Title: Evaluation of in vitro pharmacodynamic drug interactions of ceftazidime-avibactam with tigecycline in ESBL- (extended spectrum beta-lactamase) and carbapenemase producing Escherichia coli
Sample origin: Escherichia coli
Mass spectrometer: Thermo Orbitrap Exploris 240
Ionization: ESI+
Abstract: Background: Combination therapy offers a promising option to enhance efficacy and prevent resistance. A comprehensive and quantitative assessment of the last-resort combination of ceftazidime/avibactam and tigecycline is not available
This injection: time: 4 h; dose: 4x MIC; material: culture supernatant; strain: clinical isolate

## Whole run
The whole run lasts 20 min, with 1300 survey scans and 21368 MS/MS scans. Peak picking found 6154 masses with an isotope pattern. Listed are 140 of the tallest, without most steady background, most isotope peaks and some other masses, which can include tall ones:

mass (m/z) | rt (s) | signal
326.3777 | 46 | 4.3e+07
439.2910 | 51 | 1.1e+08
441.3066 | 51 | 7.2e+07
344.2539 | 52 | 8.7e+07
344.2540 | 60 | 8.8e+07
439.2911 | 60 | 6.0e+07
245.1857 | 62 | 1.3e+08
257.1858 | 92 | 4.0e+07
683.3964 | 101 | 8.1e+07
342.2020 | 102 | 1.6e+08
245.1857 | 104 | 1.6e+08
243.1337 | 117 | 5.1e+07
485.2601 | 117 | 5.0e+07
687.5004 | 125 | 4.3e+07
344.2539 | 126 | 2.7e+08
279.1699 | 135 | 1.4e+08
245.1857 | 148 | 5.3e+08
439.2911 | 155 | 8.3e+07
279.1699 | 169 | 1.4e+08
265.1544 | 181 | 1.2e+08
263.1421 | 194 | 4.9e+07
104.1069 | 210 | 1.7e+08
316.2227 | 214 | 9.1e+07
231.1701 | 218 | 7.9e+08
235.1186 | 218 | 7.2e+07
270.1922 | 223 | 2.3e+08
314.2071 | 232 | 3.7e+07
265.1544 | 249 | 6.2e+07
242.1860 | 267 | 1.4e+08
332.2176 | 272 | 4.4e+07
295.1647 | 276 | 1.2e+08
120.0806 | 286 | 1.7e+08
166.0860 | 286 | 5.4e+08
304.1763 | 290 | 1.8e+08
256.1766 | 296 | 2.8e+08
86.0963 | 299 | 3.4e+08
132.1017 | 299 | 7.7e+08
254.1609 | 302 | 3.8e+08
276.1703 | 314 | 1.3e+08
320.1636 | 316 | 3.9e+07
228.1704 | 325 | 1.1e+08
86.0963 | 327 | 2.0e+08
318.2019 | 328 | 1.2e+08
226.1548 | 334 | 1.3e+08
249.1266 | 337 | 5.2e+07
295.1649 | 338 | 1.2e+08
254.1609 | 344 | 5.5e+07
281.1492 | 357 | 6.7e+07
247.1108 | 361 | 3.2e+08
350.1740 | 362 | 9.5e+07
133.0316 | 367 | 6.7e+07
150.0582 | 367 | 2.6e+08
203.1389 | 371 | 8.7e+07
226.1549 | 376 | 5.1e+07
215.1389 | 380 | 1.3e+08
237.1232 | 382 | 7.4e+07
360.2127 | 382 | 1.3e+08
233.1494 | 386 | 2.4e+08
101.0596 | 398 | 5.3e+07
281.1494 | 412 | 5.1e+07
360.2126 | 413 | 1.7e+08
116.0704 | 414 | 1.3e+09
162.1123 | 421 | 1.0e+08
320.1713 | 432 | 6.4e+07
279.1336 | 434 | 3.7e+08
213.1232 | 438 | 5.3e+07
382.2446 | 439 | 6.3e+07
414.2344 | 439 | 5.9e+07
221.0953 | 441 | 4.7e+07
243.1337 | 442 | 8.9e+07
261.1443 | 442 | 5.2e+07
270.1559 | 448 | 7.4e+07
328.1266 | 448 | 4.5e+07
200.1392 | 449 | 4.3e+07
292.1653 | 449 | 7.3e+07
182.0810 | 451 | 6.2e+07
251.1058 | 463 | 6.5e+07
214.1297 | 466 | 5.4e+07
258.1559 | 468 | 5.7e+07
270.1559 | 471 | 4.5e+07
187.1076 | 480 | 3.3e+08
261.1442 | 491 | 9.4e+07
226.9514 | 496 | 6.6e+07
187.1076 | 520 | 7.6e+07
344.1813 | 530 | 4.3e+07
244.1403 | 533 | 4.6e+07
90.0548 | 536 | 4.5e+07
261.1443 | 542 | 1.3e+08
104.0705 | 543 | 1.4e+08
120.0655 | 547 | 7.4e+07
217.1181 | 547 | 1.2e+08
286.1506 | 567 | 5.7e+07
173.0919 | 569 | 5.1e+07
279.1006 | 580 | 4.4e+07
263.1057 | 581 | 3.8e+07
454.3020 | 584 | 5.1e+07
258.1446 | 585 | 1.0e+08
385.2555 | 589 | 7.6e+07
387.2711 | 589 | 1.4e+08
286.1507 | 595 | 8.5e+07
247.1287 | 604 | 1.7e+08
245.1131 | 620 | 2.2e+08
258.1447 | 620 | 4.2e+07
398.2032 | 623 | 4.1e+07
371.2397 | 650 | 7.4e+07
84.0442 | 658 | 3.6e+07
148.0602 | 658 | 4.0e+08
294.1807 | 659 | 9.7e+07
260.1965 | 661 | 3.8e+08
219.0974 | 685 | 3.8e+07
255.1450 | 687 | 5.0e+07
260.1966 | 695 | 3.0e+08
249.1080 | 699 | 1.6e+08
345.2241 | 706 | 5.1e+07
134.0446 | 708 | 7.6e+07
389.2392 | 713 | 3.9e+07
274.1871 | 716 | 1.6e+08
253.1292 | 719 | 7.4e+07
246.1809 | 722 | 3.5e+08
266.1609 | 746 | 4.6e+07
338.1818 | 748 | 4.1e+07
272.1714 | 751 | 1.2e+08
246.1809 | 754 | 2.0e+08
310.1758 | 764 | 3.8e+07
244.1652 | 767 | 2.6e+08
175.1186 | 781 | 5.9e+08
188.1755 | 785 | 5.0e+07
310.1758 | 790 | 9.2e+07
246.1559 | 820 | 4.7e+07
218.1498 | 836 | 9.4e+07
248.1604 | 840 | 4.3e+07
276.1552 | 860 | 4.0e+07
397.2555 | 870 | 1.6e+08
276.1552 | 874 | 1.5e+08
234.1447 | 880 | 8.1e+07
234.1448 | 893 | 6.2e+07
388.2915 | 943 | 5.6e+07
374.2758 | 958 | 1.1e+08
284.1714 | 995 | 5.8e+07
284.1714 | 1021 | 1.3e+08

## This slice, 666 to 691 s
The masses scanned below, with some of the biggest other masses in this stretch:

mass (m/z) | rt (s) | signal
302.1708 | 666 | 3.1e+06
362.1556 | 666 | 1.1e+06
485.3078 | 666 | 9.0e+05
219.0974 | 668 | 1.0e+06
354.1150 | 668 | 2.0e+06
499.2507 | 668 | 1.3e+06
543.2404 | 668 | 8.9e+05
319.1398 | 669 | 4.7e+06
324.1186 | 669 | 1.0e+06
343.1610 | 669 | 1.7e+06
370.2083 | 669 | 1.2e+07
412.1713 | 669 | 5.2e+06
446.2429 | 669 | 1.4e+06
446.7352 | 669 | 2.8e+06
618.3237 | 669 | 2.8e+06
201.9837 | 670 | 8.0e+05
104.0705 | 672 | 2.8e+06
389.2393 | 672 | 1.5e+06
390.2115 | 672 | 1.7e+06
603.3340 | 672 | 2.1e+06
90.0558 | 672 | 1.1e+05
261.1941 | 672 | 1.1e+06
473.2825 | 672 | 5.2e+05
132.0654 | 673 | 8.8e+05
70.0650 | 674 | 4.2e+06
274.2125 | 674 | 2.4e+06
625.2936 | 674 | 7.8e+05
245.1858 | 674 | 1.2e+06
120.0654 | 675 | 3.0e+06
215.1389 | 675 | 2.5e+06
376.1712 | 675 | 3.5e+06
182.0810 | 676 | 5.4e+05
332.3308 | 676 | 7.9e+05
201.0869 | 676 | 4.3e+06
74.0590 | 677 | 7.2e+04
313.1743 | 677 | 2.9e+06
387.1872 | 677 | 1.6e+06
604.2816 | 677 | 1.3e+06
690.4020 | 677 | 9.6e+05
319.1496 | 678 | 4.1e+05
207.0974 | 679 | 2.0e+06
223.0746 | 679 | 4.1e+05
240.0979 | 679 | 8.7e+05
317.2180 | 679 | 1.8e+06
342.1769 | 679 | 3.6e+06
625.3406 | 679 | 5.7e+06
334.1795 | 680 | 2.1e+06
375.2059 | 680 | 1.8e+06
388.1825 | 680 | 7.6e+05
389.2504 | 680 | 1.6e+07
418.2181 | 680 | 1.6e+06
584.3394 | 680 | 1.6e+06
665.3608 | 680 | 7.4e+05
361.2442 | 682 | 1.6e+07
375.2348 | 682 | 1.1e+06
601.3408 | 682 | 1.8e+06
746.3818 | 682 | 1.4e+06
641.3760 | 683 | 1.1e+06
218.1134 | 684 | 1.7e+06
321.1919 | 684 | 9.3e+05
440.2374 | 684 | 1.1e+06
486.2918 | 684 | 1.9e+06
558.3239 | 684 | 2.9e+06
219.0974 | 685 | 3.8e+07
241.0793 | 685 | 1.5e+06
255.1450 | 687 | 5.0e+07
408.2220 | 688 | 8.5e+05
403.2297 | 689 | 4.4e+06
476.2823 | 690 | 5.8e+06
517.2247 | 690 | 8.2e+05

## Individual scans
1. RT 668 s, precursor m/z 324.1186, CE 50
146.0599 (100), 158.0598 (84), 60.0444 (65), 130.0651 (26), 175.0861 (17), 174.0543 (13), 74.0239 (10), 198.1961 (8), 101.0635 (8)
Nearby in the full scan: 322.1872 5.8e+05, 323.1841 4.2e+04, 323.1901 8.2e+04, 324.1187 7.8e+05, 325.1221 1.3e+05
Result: C14H18N3O6+; most likely C14H17N3O6 as [M+H]+. No structure assigned. Estimated probability 0.80. Likely class: Carboxylic acids and derivatives.
Candidates for C14H17N3O6 [M+H]+, with the chance of each: 14% NC(CO)C(=O)NC(CC1(O)C(=O)Nc2ccccc21)C(=O)O (in silico); 86% something else
Peak assignments: 175.0861 C10H11N2O+; 174.0543 C10H8NO2+; 158.0598 C10H8NO+; 146.0599 C9H8NO+; 130.0651 C9H8N+; 74.0239 C2H4NO2+; 60.0444 C2H6NO+

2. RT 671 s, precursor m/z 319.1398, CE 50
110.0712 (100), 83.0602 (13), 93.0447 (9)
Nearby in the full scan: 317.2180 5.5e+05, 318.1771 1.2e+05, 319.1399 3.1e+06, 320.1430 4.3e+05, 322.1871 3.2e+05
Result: Tentatively histidyltyrosine, NC(Cc1cnc[nH]1)C(=O)NC(Cc1ccc(O)cc1)C(=O)O or a related isomer (C15H18N4O4, [M+H]+). Estimated probability 0.52. Likely class: Carboxylic acids and derivatives.
Candidates for C15H18N4O4 [M+H]+, with the chance of each: 34% histidyltyrosine, NC(Cc1cnc[nH]1)C(=O)NC(Cc1ccc(O)cc1)C(=O)O; 66% something else
Peak assignments: 110.0712 C5H8N3+; 93.0447 C5H5N2+; 83.0602 C4H7N2+

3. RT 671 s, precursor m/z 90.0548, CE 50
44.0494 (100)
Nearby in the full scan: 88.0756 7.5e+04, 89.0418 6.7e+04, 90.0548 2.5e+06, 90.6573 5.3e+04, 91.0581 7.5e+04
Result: C3H8NO2+; most likely C3H7NO2 as [M+H]+. No structure assigned. This scan alone may not settle the call. Estimated probability 0.78.
Candidates for C3H7NO2 [M+H]+, with the chance of each: 33% Sarcosine, CNCC(=O)O; 67% something else
Peak assignments: 44.0494 C2H6N+ loss of CH2O2

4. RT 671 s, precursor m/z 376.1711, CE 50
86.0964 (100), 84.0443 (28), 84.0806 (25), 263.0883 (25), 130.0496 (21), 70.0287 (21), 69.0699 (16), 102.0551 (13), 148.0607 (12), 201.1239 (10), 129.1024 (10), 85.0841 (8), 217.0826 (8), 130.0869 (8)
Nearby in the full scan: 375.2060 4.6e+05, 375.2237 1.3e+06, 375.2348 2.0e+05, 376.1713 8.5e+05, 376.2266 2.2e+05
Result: C15H26N3O8+; most likely C15H25N3O8 as [M+H]+. No structure assigned. Estimated probability 0.98.
Candidates for C15H25N3O8 [M+H]+, with the chance of each: 13% Leu-Asp-Glu, CC(C)CC(N)C(=O)NC(CC(=O)O)C(=O)NC(CCC(=O)O)C(=O)O; 8% Ile-Asp-Glu, CCC(C)C(N)C(=O)NC(CC(=O)O)C(=O)NC(CCC(=O)O)C(=O)O; 79% something else
Peak assignments: 217.0826 C8H13N2O5+; 201.1239 C9H17N2O3+; 148.0607 C5H10NO4+; 130.0869 C6H12NO2+; 130.0496 C5H8NO3+; 129.1024 C6H13N2O+; 102.0551 C4H8NO2+; 86.0964 C5H12N+; 84.0806 C5H10N+; 84.0443 C4H6NO+; 70.0287 C3H4NO+; 69.0699 C5H9+

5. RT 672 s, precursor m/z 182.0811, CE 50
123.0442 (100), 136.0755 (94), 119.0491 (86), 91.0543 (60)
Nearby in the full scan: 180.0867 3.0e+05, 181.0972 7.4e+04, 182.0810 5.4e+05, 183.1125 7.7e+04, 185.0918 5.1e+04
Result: Tentatively Tyrosine, NC(Cc1ccc(O)cc1)C(=O)O or a related isomer (C9H11NO3, [M+H]+). Estimated probability 0.53.
Candidates for C9H11NO3 [M+H]+, with the chance of each: 48% Tyrosine, NC(Cc1ccc(O)cc1)C(=O)O; 6% o-Tyrosine, NC(Cc1ccccc1O)C(=O)O; 5% 3-Hydroxyphenylalanine, NC(Cc1cccc(O)c1)C(=O)O; 41% something else
Peak assignments: 136.0755 C8H10NO+ loss of CH2O2; 123.0442 C7H7O2+ loss of C2H5NO; 119.0491 C8H7O+ loss of CH5NO2; 91.0543 C7H7+ loss of C2H5NO3

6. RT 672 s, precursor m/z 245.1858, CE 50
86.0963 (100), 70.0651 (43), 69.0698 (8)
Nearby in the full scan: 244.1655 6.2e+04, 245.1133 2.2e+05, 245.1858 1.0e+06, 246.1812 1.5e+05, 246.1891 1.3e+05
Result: Tentatively H-Leu-Ile-OH, CCC(C)C(NC(=O)C(N)CC(C)C)C(=O)O or a related isomer (C12H24N2O3, [M+H]+). Estimated probability 0.57. Likely class: Carboxylic acids and derivatives.
Peak assignments: 86.0963 C5H12N+; 70.0651 C4H8N+; 69.0698 C5H9+

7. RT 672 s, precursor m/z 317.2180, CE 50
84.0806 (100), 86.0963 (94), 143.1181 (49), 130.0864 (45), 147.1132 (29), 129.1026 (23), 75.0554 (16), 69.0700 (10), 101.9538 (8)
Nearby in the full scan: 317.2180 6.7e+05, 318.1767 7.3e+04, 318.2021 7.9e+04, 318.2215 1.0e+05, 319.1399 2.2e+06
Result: Tentatively glycylisoleucyllysine, CCC(C)C(NC(=O)CN)C(=O)NC(CCCCN)C(=O)O or a related isomer (C14H28N4O4, [M+H]+). Estimated probability 0.52. Likely class: Polypeptides.
Candidates for C14H28N4O4 [M+H]+, with the chance of each: 9% glycylisoleucyllysine, CCC(C)C(NC(=O)CN)C(=O)NC(CCCCN)C(=O)O; 4% glycylleucyllysine, CC(C)CC(NC(=O)CN)C(=O)NC(CCCCN)C(=O)O; 87% something else
Peak assignments: 147.1132 C6H15N2O2+; 143.1181 C7H15N2O+; 130.0864 C6H12NO2+; 129.1026 C6H13N2O+; 86.0963 C5H12N+; 84.0806 C5H10N+; 75.0554 C2H7N2O+; 69.0700 C5H9+

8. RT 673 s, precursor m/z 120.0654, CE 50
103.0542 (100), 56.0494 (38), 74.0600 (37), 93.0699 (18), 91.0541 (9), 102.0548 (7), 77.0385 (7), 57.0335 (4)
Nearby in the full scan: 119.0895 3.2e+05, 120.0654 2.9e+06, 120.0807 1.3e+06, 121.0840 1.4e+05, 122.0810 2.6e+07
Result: The ion is C4H10NO3+. May be an in-source fragment.

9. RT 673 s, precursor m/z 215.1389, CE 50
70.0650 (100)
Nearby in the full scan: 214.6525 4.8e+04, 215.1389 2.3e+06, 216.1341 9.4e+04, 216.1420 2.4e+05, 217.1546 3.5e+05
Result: Likely H-Pro-Val-OH, CC(C)C(NC(=O)C1CCCN1)C(=O)O or a close isomer (C10H18N2O3, [M+H]+). Estimated probability 0.78. Likely class: Carboxylic acids and derivatives.
Peak assignments: 70.0650 C4H8N+

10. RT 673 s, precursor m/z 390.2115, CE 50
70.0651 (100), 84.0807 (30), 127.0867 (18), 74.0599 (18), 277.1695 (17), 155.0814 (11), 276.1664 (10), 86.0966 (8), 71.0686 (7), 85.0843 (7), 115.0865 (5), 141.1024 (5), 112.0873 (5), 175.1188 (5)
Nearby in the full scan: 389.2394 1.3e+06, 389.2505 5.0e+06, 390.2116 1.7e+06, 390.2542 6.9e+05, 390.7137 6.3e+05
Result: Low-mass fragments fit 155.0814 C7H11N2O2+, 141.1024 C7H13N2O+, 127.0867 C6H11N2O+, 115.0865 C5H11N2O+, 112.0873 C5H10N3+, 86.0966 C5H12N+, 84.0807 C5H10N+, 74.0599 C3H8NO+, 70.0651 C4H8N+.

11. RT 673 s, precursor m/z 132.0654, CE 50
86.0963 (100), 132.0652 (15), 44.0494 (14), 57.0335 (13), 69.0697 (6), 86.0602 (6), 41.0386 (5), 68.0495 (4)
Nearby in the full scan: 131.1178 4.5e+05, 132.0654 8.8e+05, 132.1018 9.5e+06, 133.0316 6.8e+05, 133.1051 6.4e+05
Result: The ion is C5H10NO3+. Much of the strong signal is not assigned to this ion. The spectrum may be mixed.

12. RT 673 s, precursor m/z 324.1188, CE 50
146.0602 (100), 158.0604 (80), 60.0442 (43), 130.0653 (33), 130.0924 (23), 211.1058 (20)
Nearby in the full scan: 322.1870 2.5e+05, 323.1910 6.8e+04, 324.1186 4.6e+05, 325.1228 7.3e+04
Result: C14H18N3O6+; most likely C14H17N3O6 as [M+H]+. No structure assigned. Estimated probability 0.78. Likely class: Carboxylic acids and derivatives.
Candidates for C14H17N3O6 [M+H]+, with the chance of each: 14% NC(CO)C(=O)NC(CC1(O)C(=O)Nc2ccccc21)C(=O)O (in silico); 86% something else
Peak assignments: 158.0604 C10H8NO+; 146.0602 C9H8NO+; 130.0653 C9H8N+; 60.0442 C2H6NO+

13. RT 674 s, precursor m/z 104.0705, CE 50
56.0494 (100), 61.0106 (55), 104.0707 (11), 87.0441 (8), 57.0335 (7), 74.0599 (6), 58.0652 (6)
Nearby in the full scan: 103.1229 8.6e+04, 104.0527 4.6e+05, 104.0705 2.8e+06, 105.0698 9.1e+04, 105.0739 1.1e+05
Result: C4H10NO2+; most likely C4H9NO2 as [M+H]+. No structure assigned. Estimated probability 0.86.
Candidates for C4H9NO2 [M+H]+, with the chance of each: 11% (3-aminooxetan-3-yl)methanol, NC1(CO)COC1; 89% something else
Peak assignments: 104.0707 C4H10NO2+ precursor; 87.0441 C4H7O2+ loss of NH3; 74.0599 C3H8NO+ loss of CH2O; 58.0652 C3H8N+ loss of CH2O2; 57.0335 C3H5O+ loss of CH5NO; 56.0494 C3H6N+ loss of CH4O2

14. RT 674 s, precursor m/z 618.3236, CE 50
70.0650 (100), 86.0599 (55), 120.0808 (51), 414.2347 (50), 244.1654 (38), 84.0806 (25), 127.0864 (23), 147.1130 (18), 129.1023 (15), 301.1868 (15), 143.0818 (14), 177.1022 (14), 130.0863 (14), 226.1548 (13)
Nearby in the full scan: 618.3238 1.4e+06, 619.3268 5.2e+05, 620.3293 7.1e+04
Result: Likely NCCCCC(NC(=O)C1CCCN1C(=O)CNC(=O)C1CC(O)CN1C(=O)C(Cc1ccccc1)NC(=O)CN)C(=O)O or a close isomer (C29H43N7O8, [M+H]+). Estimated probability 0.75. Likely class: Carboxylic acids and derivatives.
Peak assignments: 414.2347 C18H32N5O6+; 301.1868 C13H25N4O4+; 244.1654 C11H22N3O3+; 226.1548 C11H20N3O2+; 177.1022 C10H13N2O+; 147.1130 C6H15N2O2+; 143.0818 C6H11N2O2+; 130.0863 C6H12NO2+; 129.1023 C6H13N2O+; 127.0864 C6H11N2O+; 120.0808 C8H10N+; 86.0599 C4H8NO+; 84.0806 C5H10N+; 70.0650 C4H8N+

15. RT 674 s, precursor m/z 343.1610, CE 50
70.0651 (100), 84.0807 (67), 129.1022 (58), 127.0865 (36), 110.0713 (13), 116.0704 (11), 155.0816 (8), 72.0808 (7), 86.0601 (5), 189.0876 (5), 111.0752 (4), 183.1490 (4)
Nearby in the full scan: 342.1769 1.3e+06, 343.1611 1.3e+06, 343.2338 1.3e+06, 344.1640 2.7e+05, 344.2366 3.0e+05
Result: C14H23N4O6+; most likely C14H22N4O6 as [M+H]+. No structure assigned. Estimated probability 0.89. The spectrum may be mixed.
Candidates for C14H22N4O6 [M+H]+, with the chance of each: 10% NCC(=O)N1CCCC1C(=O)NCC(=O)N1CC(O)CC1C(=O)O; 7% NCC(=O)N1CCCC1C(=O)N1CC(O)CC1C(=O)NCC(=O)O (in silico); 83% something else
Peak assignments: 189.0876 C7H13N2O4+; 183.1490 C10H19N2O+; 155.0816 C7H11N2O2+; 129.1022 C6H13N2O+; 127.0865 C6H11N2O+; 116.0704 C5H10NO2+; 110.0713 C5H8N3+; 86.0601 C4H8NO+; 84.0807 C5H10N+; 72.0808 C4H10N+; 70.0651 C4H8N+

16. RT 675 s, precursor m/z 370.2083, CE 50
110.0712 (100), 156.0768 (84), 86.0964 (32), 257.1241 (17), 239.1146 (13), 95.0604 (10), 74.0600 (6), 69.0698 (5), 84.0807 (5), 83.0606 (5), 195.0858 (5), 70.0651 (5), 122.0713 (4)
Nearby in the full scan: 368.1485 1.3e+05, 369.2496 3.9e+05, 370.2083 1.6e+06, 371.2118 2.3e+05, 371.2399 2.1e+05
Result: Tentatively CCC(C)C(N)C(=O)NC(C(=O)NC(Cc1cnc[nH]1)C(=O)O)C(C)O or a related isomer (C16H27N5O5, [M+H]+). Estimated probability 0.52. Likely class: Polypeptides.
Candidates for C16H27N5O5 [M+H]+, with the chance of each: 39% CCC(C)C(N)C(=O)NC(C(=O)NC(Cc1cnc[nH]1)C(=O)O)C(C)O; 3% CC(C)CC(N)C(=O)NC(C(=O)NC(Cc1cnc[nH]1)C(=O)O)C(C)O; 58% something else
Peak assignments: 257.1241 C10H17N4O4+; 239.1146 C10H15N4O3+; 156.0768 C6H10N3O2+; 122.0713 C6H8N3+; 110.0712 C5H8N3+; 95.0604 C5H7N2+; 86.0964 C5H12N+; 84.0807 C5H10N+; 83.0606 C4H7N2+; 74.0600 C3H8NO+; 70.0651 C4H8N+; 69.0698 C5H9+

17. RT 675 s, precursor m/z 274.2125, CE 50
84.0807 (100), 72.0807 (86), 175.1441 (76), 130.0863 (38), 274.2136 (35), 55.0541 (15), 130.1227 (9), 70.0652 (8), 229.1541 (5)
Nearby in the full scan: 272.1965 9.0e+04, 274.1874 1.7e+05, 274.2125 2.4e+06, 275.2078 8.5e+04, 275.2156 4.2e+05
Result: C13H28N3O3+; most likely C13H27N3O3 as [M+H]+. No structure assigned. Estimated probability 0.97. Likely class: Carboxylic acids and derivatives.
Candidates for C13H27N3O3 [M+H]+, with the chance of each: 19% CC(C)C(N)C(=O)NC(CCCCN(C)C)C(=O)O (in silico); 81% something else
Peak assignments: 274.2136 C13H28N3O3+ precursor; 229.1541 C11H21N2O3+ loss of C2H7N; 175.1441 C8H19N2O2+ loss of C5H9NO; 130.1227 C7H16NO+; 130.0863 C6H12NO2+; 84.0807 C5H10N+; 72.0807 C4H10N+; 70.0652 C4H8N+; 55.0541 C4H7+

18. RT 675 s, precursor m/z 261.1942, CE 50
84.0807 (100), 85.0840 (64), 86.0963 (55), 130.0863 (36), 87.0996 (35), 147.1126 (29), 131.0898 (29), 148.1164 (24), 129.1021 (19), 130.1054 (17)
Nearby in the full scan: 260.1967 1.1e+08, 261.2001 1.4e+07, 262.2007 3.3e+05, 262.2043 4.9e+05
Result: Low-mass fragments fit 129.1021 C6H13N2O+, 86.0963 C5H12N+, 84.0807 C5H10N+. The spectrum may be mixed.

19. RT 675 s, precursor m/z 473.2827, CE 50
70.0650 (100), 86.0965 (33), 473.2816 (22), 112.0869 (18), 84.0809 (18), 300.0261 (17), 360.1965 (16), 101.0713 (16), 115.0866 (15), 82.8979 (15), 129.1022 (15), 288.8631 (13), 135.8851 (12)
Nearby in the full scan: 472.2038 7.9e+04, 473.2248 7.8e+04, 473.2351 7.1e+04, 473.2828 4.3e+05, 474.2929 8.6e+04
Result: C19H37N8O6+; most likely C19H36N8O6 as [M+H]+. No structure assigned. Estimated probability 0.74.
Peak assignments: 473.2816 C19H37N8O6+ precursor; 129.1022 C6H13N2O+; 115.0866 C5H11N2O+; 112.0869 C5H10N3+; 101.0713 C4H9N2O+; 86.0965 C5H12N+; 84.0809 C5H10N+; 70.0650 C4H8N+

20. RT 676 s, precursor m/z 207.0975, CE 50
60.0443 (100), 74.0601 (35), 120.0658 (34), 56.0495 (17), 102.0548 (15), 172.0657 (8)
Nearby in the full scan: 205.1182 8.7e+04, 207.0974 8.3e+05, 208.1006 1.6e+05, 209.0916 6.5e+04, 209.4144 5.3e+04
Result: Tentatively Serinylthreonine, CC(O)C(NC(=O)C(N)CO)C(=O)O or a related isomer (C7H14N2O5, [M+H]+). Estimated probability 0.69. Likely class: Carboxylic acids and derivatives.
Peak assignments: 120.0658 C4H10NO3+ loss of C3H5NO2; 102.0548 C4H8NO2+; 74.0601 C3H8NO+; 60.0443 C2H6NO+; 56.0495 C3H6N+

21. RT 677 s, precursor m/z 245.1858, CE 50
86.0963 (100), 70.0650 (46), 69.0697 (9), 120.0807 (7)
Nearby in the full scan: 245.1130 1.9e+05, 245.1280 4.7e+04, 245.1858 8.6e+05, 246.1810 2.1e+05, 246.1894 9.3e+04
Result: Tentatively H-Leu-Ile-OH, CCC(C)C(NC(=O)C(N)CC(C)C)C(=O)O or a related isomer (C12H24N2O3, [M+H]+). Estimated probability 0.57. Likely class: Carboxylic acids and derivatives.
Peak assignments: 120.0807 C8H10N+; 86.0963 C5H12N+; 70.0650 C4H8N+; 69.0697 C5H9+

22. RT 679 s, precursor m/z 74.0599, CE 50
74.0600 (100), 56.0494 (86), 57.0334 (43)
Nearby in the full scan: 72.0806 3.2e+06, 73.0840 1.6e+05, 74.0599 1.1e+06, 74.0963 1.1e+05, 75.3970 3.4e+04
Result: C3H8NO+; most likely C3H7NO as [M+H]+. No structure assigned. Estimated probability 0.89.
Candidates for C3H7NO [M+H]+, with the chance of each: 39% Aminoacetone, CC(=O)CN; 9% Propanamide, CCC(N)=O; 3% 2-aminoprop-2-en-1-ol, C=C(N)CO; 49% something else
Peak assignments: 74.0600 C3H8NO+ precursor; 57.0334 C3H5O+ loss of NH3; 56.0494 C3H6N+ loss of H2O

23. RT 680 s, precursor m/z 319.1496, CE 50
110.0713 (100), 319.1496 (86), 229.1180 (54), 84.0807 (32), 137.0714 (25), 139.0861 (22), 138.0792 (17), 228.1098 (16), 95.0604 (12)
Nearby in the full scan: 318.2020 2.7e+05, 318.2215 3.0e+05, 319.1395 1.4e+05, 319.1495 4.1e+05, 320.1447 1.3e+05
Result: Precursor loses C6H12O6 to 139.0861. Low-mass fragments fit 139.0861 C7H11N2O+, 110.0713 C5H8N3+, 95.0604 C5H7N2+, 84.0807 C5H10N+.

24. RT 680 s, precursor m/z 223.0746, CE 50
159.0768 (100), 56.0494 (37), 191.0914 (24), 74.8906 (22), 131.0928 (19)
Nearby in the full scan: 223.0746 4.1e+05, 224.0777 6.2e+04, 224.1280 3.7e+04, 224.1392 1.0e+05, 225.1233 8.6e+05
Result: C7H15N2O4S+; most likely C7H14N2O4S as [M+H]+. No structure assigned. Estimated probability 0.72. Likely class: Carboxylic acids and derivatives.
Candidates for C7H14N2O4S [M+H]+, with the chance of each: 10% 2-[[(2S)-2-amino-4-methylsulfinylbutanoyl]amino]acetic acid, CS(=O)CCC(N)C(=O)NCC(=O)O (in silico); 3% CS(=O)CCC(NC(=O)CN)C(=O)O (in silico); 87% something else
Peak assignments: 159.0768 C6H11N2O3+ loss of CH4OS; 56.0494 C3H6N+

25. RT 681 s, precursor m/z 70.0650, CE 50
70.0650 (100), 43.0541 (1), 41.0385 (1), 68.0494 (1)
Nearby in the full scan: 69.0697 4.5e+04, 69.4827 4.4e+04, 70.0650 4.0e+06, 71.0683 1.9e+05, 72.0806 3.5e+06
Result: The ion is C4H8N+. May be an in-source fragment. Estimated probability 0.99.
Peak assignments: 70.0650 C4H8N+ precursor; 43.0541 C3H7+ loss of HCN; 41.0385 C3H5+ loss of CH3N

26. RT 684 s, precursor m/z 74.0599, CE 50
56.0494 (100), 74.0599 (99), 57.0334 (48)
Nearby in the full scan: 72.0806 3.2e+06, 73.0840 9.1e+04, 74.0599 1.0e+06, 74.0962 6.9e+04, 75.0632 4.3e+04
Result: C3H8NO+; most likely C3H7NO as [M+H]+. No structure assigned. Estimated probability 0.89.
Candidates for C3H7NO [M+H]+, with the chance of each: 39% Aminoacetone, CC(=O)CN; 9% Propanamide, CCC(N)=O; 3% 2-aminoprop-2-en-1-ol, C=C(N)CO; 49% something else
Peak assignments: 74.0599 C3H8NO+ precursor; 57.0334 C3H5O+ loss of NH3; 56.0494 C3H6N+ loss of H2O

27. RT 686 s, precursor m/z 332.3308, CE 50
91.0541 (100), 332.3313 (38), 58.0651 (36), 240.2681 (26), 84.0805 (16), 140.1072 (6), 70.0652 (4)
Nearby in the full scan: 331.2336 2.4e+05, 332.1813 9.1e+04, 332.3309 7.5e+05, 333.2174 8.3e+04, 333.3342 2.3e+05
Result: The ion is C23H42N+. Estimated probability 1.00. Likely class: Benzene and substituted derivatives.
Peak assignments: 332.3313 C23H42N+ precursor; 240.2681 C16H34N+ loss of C7H8; 91.0541 C7H7+; 84.0805 C5H10N+; 70.0652 C4H8N+; 58.0651 C3H8N+

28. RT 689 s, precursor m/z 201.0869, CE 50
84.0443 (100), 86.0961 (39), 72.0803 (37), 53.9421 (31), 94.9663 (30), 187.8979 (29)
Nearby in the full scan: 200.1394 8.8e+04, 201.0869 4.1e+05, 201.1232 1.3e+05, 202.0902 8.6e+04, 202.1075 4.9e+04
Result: This mass peaks at the same time as that of scan 3, and together they fit one molecule, C3H7NO2, as [M+H]+ there and [2M+Na]+ here. From this scan alone: The ion is C8H13N2O4+. This scan alone may not settle the call. Estimated probability 0.97.
Candidates, with the chance of each: 5% 4-amino-5-oxo-5-(prop-2-enoylamino)pentanoic acid, C=CC(=O)NC(=O)C(N)CCC(=O)O as [M+H]+; 3% 5-amino-5-oxo-2-(prop-2-enoylamino)pentanoic acid, C=CC(=O)NC(CCC(N)=O)C(=O)O as [M+H]+; 3% Alanine glutamate, CC(N)C(=O)NC(CCC(=O)O)C(=O)O as [M+H-H2O]+; 89% something else
Peak assignments: 86.0961 C5H12N+; 84.0443 C4H6NO+; 72.0803 C4H10N+

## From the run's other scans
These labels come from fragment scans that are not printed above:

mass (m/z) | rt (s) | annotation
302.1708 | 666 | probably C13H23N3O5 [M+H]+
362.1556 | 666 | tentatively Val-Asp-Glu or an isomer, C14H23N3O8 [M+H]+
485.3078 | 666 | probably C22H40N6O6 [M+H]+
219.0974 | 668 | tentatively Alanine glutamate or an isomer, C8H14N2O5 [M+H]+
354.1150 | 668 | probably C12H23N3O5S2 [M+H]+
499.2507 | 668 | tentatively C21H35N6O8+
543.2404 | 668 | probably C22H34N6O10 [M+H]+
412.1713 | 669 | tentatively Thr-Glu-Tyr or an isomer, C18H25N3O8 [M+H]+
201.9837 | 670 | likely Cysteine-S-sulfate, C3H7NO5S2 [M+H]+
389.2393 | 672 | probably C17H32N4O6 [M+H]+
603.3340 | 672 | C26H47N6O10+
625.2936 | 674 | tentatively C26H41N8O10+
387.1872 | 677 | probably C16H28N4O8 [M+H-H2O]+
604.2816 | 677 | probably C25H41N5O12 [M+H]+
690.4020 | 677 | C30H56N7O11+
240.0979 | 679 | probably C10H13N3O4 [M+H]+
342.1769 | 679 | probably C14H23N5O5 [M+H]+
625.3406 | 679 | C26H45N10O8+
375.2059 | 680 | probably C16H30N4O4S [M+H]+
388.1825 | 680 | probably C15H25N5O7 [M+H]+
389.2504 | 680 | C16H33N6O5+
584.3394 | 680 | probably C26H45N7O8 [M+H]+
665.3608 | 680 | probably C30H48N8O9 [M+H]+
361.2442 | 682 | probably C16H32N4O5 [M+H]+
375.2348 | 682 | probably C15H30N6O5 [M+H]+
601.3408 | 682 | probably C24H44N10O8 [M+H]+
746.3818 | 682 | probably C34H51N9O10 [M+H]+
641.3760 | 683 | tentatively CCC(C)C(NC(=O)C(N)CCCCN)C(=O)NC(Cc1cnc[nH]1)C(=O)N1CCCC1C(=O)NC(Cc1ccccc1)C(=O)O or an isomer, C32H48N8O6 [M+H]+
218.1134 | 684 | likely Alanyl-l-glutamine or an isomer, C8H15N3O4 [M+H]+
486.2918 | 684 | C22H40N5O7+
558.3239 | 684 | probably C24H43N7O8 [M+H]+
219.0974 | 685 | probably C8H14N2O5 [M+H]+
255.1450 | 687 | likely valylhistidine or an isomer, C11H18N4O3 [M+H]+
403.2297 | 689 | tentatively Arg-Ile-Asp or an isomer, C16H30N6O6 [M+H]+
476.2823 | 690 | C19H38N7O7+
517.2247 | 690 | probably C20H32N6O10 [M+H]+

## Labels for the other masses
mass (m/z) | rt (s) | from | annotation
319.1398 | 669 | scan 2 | tentatively histidyltyrosine or an isomer, C15H18N4O4 [M+H]+
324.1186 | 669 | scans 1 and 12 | probably C14H17N3O6 [M+H]+
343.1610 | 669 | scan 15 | probably C14H22N4O6 [M+H]+ (the spectrum may be mixed)
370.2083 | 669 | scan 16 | tentatively CCC(C)C(N)C(=O)NC(C(=O)NC(Cc1cnc[nH]1)C(=O)O)C(C)O or an isomer, C16H27N5O5 [M+H]+
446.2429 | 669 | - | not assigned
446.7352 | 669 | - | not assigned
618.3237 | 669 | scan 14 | likely NCCCCC(NC(=O)C1CCCN1C(=O)CNC(=O)C1CC(O)CN1C(=O)C(Cc1ccccc1)NC(=O)CN)C(=O)O or an isomer, C29H43N7O8 [M+H]+
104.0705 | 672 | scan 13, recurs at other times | probably C4H9NO2 [M+H]+ (perhaps background, or a peak's tail)
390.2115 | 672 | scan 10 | not assigned
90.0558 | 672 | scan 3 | probably C3H7NO2 [M+H]+
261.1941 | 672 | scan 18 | not assigned
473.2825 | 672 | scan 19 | probably C19H36N8O6 [M+H]+
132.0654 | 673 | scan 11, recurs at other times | probably C5H10NO3+ (the spectrum may be mixed) (perhaps background, or a peak's tail)
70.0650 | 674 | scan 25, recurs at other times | C4H8N+ (perhaps background, or a peak's tail)
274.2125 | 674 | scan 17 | probably C13H27N3O3 [M+H]+
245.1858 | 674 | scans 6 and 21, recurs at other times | tentatively H-Leu-Ile-OH or an isomer, C12H24N2O3 [M+H]+ (perhaps background, or a peak's tail)
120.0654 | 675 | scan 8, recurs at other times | probably C4H10NO3+ (perhaps background, or a peak's tail)
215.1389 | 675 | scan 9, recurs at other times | likely H-Pro-Val-OH or an isomer, C10H18N2O3 [M+H]+ (perhaps background, or a peak's tail)
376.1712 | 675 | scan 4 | probably C15H25N3O8 [M+H]+
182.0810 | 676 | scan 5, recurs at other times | tentatively Tyrosine or an isomer, C9H11NO3 [M+H]+ (perhaps background, or a peak's tail)
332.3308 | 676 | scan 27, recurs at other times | C23H42N+ (perhaps background, or a peak's tail)
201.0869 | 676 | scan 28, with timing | probably C8H13N2O4+, though it may just be [2M+Na]+ of the molecule that gives 90.0558 (C3H7NO2)
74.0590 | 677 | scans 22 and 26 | probably C3H7NO [M+H]+
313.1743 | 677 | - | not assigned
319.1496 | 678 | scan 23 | not assigned
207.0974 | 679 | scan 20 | tentatively Serinylthreonine or an isomer, C7H14N2O5 [M+H]+
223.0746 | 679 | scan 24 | probably C7H14N2O4S [M+H]+
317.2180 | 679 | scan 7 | tentatively glycylisoleucyllysine or an isomer, C14H28N4O4 [M+H]+
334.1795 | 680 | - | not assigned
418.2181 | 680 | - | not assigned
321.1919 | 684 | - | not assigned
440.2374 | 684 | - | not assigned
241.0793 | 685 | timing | probably [M+Na]+ of the molecule that gives 219.0974 (C8H14N2O5)
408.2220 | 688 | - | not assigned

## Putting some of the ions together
- At 685 s, 2 masses probably come from one molecule, C8H14N2O5: 219.0974 [M+H]+ and 241.0793 [M+Na]+.